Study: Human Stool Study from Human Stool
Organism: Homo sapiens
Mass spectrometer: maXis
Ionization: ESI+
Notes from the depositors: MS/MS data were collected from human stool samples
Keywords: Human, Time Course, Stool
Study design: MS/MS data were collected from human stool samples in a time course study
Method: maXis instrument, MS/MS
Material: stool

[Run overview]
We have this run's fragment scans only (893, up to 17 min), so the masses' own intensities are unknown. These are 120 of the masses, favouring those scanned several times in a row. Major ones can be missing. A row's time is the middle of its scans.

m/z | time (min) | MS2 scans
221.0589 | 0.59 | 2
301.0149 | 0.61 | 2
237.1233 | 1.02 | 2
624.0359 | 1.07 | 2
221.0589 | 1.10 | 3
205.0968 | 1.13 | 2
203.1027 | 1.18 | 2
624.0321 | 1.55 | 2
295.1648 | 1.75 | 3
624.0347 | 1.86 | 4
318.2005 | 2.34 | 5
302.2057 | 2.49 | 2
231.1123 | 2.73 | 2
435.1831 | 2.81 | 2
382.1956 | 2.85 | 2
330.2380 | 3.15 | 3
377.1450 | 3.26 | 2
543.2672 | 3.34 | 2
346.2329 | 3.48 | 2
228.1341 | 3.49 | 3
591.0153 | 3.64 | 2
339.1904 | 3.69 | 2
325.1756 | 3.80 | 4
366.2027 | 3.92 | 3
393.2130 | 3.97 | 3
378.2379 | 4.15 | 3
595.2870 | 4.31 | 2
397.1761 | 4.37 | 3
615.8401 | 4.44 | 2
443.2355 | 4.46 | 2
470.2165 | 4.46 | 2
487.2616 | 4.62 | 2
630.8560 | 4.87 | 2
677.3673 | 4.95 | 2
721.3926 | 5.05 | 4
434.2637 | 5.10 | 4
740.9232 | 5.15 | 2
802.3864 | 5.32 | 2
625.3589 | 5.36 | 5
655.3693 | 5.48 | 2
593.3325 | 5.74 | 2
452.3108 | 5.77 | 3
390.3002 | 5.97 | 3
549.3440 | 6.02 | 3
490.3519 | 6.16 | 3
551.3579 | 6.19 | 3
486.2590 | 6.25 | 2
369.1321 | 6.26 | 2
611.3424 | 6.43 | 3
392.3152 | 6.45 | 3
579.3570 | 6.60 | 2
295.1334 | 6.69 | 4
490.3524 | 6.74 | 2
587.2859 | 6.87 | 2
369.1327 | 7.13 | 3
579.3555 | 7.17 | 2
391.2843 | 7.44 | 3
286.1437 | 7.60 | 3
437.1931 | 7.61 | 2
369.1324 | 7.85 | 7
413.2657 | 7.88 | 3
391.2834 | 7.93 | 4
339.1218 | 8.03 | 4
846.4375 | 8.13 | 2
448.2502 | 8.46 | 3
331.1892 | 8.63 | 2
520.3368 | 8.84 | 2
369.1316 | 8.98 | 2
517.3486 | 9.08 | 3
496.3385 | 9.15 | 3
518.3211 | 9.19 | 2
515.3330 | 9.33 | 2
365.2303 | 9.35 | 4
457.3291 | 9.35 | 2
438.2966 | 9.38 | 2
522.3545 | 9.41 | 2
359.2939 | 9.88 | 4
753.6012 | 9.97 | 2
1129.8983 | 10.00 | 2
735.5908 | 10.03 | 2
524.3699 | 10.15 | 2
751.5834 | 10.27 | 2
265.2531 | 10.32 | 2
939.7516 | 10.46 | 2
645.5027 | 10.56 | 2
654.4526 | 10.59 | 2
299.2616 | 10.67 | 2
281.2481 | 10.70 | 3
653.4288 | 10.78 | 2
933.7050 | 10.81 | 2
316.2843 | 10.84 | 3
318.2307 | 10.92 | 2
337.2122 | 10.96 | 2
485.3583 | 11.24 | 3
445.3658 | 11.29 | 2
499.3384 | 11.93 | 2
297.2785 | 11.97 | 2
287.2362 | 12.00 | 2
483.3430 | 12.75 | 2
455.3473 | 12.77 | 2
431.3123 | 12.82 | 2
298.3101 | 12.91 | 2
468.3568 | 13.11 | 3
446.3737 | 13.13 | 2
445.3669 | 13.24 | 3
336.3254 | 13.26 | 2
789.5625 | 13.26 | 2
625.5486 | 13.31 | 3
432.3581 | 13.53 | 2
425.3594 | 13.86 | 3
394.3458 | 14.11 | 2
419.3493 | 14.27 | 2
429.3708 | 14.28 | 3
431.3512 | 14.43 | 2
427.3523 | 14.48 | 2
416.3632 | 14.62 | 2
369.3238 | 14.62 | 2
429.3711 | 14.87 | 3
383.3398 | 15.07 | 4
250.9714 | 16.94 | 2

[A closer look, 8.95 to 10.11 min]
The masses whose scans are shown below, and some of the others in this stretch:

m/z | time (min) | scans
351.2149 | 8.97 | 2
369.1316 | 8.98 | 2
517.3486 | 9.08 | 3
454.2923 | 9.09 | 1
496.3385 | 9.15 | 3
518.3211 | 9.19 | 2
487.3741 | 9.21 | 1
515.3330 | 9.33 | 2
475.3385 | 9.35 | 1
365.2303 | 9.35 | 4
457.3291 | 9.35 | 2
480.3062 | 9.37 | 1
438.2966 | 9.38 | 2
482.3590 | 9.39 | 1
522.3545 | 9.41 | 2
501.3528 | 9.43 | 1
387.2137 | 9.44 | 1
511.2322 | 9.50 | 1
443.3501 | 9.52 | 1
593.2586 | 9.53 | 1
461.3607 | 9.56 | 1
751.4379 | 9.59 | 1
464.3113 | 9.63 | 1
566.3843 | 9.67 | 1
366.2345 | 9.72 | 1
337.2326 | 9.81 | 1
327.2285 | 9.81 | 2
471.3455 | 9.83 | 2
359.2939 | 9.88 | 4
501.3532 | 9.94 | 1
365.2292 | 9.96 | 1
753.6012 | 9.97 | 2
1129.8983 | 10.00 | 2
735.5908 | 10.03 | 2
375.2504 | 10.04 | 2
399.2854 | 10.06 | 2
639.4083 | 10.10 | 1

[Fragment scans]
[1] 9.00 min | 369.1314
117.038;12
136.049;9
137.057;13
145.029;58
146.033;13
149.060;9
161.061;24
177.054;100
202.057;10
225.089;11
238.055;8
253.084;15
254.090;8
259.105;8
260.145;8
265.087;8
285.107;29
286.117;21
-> Composition C21H21O6+; not identified further.

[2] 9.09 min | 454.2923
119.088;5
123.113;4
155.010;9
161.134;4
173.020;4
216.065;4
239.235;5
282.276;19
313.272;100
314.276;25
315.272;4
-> LPE 16:0, C21H44NO7P, [M+H]+; lysophosphatidylethanolamine by its class-specific fragments. Branching and the place of the chain on the backbone are not determined.
Peak formulas, by exact mass: 155.010 C3H8O5P+

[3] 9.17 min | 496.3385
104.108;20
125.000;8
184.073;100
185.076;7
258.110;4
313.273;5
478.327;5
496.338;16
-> [M+H]+ of LPC 16:0, C24H50NO7P (rule-based lipid annotation). The spectrum gives chain length, not branching or attachment site.
Peak formulas, by exact mass: 104.108 C5H14NO+ | 125.000 C2H6O4P+ | 184.073 C5H15NO4P+ | 313.273 C19H37O3+ | 478.327 C24H49NO6P+ loss of H2O | 496.338 C24H51NO7P+ (precursor)

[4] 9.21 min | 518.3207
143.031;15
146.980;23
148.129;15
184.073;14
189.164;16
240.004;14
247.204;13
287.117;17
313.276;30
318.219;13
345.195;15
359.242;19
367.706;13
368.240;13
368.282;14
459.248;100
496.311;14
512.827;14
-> Appears at about the same time as scan 3, and the two masses fit one molecule, C24H50NO7P, as [M+H]+ there and [M+Na]+ here. A weak lead: LPC 16:0, C24H50NO7P, [M+Na]+.

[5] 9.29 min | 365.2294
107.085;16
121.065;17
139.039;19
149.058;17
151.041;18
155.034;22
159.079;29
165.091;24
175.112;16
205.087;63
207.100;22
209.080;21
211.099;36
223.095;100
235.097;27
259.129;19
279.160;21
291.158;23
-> Ion formula probably C21H33O5+. This scan alone may not settle the call.

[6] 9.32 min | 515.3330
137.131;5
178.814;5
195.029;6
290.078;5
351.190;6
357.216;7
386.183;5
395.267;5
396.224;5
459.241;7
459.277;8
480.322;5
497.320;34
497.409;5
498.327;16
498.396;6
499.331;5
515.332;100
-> Ion formula probably C29H48NaO6+. This scan alone may not settle the call.

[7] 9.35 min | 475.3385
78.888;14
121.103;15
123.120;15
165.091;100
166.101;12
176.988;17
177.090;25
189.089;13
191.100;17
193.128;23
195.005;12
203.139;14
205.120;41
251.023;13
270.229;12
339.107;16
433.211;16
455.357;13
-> Ion formula probably C29H47O5+. This scan alone may not settle the call. Some main peaks are unassigned, so the spectrum may be mixed.

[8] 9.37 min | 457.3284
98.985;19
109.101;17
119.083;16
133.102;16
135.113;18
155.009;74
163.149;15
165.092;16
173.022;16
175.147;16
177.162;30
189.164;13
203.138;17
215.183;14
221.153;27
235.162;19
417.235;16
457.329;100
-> Ion formula probably C29H45O4+.

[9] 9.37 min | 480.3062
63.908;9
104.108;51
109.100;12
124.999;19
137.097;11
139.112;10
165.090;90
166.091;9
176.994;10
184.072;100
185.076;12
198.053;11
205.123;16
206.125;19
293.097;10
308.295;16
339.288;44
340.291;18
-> Composition C23H47NO7P+; not identified further. This scan alone may not settle the call. Estimated probability 0.93.
Peak formulas, by exact mass: 124.999 C2H6O4P+ | 137.097 C9H13O+ | 139.112 C9H15O+ | 165.090 C10H13O2+ | 176.994 C5H6O5P+ | 198.053 C5H13NO5P+ | 205.123 C13H17O2+ | 308.295 C20H38NO+ | 339.288 C21H39O3+

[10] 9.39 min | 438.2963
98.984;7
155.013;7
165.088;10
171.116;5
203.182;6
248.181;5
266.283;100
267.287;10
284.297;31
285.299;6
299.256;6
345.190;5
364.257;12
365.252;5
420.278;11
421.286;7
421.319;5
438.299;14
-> Probably LPE O-16:1, C21H44NO6P, as [M+H]+. Estimated probability 0.74.
Peak formulas, by exact mass: 98.984 H4O4P+ | 171.116 C13H15+ | 266.283 C18H36N+ | 284.297 C18H38NO+ | 438.299 C21H45NO6P+ (precursor)

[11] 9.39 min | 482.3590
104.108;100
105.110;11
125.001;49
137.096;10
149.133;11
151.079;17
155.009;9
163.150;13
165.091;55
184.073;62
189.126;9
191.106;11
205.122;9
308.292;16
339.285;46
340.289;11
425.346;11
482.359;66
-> Composition C24H53NO6P+; not identified further. This scan alone may not settle the call.

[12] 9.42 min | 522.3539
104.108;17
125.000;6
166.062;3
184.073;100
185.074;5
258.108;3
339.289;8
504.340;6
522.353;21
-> Fragments are those of a lysophosphatidylcholine. Mass fits LPC 18:1, C26H52NO7P, as [M+H]+. Double-bond position and branching are not determined.
Peak formulas, by exact mass: 104.108 C5H14NO+ | 125.000 C2H6O4P+ | 184.073 C5H15NO4P+ | 339.289 C21H39O3+ | 522.353 C26H53NO7P+ (precursor)

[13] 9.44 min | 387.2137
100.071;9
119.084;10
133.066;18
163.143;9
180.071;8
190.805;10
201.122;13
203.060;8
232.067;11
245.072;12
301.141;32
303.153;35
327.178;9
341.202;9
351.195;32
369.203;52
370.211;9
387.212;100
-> Ion formula probably C21H32NaO5+.

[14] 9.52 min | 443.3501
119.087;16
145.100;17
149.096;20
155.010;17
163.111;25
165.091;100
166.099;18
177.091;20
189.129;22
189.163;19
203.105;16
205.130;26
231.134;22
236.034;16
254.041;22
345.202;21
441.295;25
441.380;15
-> Composition C29H47O3+; not identified further. Some main peaks are unassigned, so the spectrum may be mixed.

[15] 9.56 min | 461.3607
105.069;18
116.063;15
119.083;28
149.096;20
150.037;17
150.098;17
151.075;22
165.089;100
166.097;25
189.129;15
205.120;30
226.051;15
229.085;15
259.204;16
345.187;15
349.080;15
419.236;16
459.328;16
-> Ion formula probably C29H49O4+. Some main peaks are unassigned, so the spectrum may be mixed.

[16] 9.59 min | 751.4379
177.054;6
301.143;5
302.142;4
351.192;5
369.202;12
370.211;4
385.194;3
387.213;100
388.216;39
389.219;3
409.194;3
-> Tentative formulas, best first: C37H68O13P+, score 0.17.

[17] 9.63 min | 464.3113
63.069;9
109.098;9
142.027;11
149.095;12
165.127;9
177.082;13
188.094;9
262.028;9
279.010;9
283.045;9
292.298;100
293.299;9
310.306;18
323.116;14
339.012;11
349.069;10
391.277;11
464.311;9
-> Ion formula probably C23H47NO6P+.

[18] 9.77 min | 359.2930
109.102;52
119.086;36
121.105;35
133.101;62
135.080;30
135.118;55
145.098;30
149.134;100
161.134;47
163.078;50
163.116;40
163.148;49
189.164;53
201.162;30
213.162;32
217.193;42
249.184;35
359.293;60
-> Composition C24H39O2+; not identified further.

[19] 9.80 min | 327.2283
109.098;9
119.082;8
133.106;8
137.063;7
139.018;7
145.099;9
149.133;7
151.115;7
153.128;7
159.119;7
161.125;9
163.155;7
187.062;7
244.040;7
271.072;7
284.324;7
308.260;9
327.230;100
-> Ion formula probably C20H32NaO2+.

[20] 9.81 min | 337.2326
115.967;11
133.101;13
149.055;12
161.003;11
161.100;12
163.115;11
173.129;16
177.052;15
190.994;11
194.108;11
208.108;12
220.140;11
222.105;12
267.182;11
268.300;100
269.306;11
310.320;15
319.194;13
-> Ion formula probably C18H34NaO4+. This ion alone may not settle the call. Some main peaks are unassigned, so the spectrum may be mixed.

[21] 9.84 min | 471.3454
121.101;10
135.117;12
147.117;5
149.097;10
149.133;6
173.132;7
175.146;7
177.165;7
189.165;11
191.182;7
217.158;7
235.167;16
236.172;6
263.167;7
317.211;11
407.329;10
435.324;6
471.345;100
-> [M+H]+ of C30H46O4, probably enoxolone, CC1(C(=O)O)CCC2(C)CCC3(C)C(=CC(=O)C4C5(C)CCC(O)C(C)(C)C5CCC43C)C2C1. Estimated probability 0.83.
Candidates for C30H46O4 [M+H]+, with the chance of each: enoxolone, CC1(C(=O)O)CCC2(C)CCC3(C)C(=CC(=O)C4C5(C)CCC(O)C(C)(C)C5CCC43C)C2C1 (0.83) | not listed (0.17)
Peak formulas, by exact mass: 121.101 C9H13+ | 135.117 C10H15+ | 147.117 C11H15+ | 149.097 C10H13O+ | 149.133 C11H17+ | 173.132 C13H17+ | 177.165 C13H21+ | 189.165 C14H21+ | 217.158 C15H21O+ | 317.211 C20H29O3+ | 435.324 C30H43O2+ loss of 2 H2O | 471.345 C30H47O4+ (precursor)

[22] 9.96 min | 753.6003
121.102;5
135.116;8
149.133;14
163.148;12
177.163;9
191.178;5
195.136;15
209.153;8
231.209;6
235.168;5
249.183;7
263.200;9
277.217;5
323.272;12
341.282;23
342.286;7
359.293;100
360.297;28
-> Composition C48H81O6+; not identified further. Estimated probability 1.00. Class: Steroids and steroid derivatives.
Peak formulas, by exact mass: 121.102 C9H13+ | 135.116 C10H15+ | 149.133 C11H17+ | 163.148 C12H19+ | 177.163 C13H21+ | 209.153 C13H21O2+ | 263.200 C17H27O2+ | 277.217 C18H29O2+ | 323.272 C24H35+ | 341.282 C24H37O+ | 359.293 C24H39O2+

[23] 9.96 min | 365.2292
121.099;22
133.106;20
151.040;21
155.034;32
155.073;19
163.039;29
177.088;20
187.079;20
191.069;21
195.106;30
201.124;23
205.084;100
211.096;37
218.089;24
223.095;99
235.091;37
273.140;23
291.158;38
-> Ion formula probably C21H33O5+. This scan alone may not settle the call. Some main peaks are unassigned, so the spectrum may be mixed.

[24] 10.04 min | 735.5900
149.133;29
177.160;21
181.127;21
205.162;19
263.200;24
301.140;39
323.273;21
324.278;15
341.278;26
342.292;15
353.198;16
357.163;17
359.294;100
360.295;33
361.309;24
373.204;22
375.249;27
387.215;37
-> Ion formula probably C48H79O5+. This scan alone may not settle the call.

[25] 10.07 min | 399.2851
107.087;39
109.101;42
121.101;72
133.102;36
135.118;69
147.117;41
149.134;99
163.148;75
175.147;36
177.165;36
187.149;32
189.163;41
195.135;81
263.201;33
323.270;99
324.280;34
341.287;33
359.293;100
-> Level 2: Lithocholic acid | C24H40O3 | [M+Na]+ | CC(CCC(=O)O)C1CCC2C3CCC4CC(O)CCC4(C)C3CCC12C A positional isomer or stereoisomer could give the same spectrum. Class: Lipids and lipid-like molecules > Steroids and steroid derivatives.
Peak formulas, by exact mass: 107.087 C8H11+ | 109.101 C8H13+ | 121.101 C9H13+ | 135.118 C10H15+ | 147.117 C11H15+ | 163.148 C12H19+ | 177.165 C13H21+ | 187.149 C14H19+ | 195.135 C10H20NaO2+ | 263.201 C17H27O2+

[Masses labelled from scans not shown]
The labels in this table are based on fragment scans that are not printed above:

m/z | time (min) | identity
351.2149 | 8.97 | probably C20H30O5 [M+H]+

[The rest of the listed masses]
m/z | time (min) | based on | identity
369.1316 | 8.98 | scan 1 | probably C21H21O6+
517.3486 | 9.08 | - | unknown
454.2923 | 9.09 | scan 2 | LPE 16:0, C21H44NO7P [M+H]+
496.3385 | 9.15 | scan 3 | LPC 16:0, C24H50NO7P [M+H]+
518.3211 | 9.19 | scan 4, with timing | probably [M+Na]+ of the molecule that gives 496.3385 (LPC 16:0)
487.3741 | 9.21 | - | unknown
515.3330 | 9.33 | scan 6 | tentatively C29H48NaO6+
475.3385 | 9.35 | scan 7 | tentatively C29H47O5+ (the spectrum may be mixed)
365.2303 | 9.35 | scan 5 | tentatively C21H33O5+
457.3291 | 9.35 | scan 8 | tentatively C29H45O4+
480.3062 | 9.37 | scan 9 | probably C23H47NO7P+
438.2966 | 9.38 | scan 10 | likely LPE O-16:1, C21H44NO6P [M+H]+
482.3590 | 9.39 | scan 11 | probably C24H53NO6P+
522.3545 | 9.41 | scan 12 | LPC 18:1, C26H52NO7P [M+H]+
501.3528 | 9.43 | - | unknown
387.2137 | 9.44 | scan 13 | tentatively C21H32NaO5+
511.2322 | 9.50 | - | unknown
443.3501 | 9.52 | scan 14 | probably C29H47O3+ (the spectrum may be mixed)
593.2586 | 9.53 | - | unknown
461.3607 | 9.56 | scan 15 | tentatively C29H49O4+ (the spectrum may be mixed)
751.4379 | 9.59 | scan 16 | unknown
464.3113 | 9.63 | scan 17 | tentatively C23H47NO6P+
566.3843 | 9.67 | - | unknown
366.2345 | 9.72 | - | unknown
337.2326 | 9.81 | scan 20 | tentatively C18H34NaO4+ (the spectrum may be mixed)
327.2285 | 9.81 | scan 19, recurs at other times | tentatively C20H32NaO2+ (perhaps background, or a peak's tail)
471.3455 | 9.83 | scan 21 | likely enoxolone, C30H46O4 [M+H]+
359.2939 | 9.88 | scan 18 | probably C24H39O2+
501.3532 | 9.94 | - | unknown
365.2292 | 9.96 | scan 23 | tentatively C21H33O5+ (the spectrum may be mixed)
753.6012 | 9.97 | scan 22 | C48H81O6+
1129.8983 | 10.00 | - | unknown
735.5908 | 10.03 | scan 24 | tentatively C48H79O5+
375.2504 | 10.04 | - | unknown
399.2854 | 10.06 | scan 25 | putatively Lithocholic acid, C24H40O3 [M+Na]+
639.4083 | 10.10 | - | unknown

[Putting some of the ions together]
- At 9.15 min, 2 masses probably come from one molecule, LPC 16:0 (C24H50NO7P): 496.3385 [M+H]+ and 518.3211 [M+Na]+.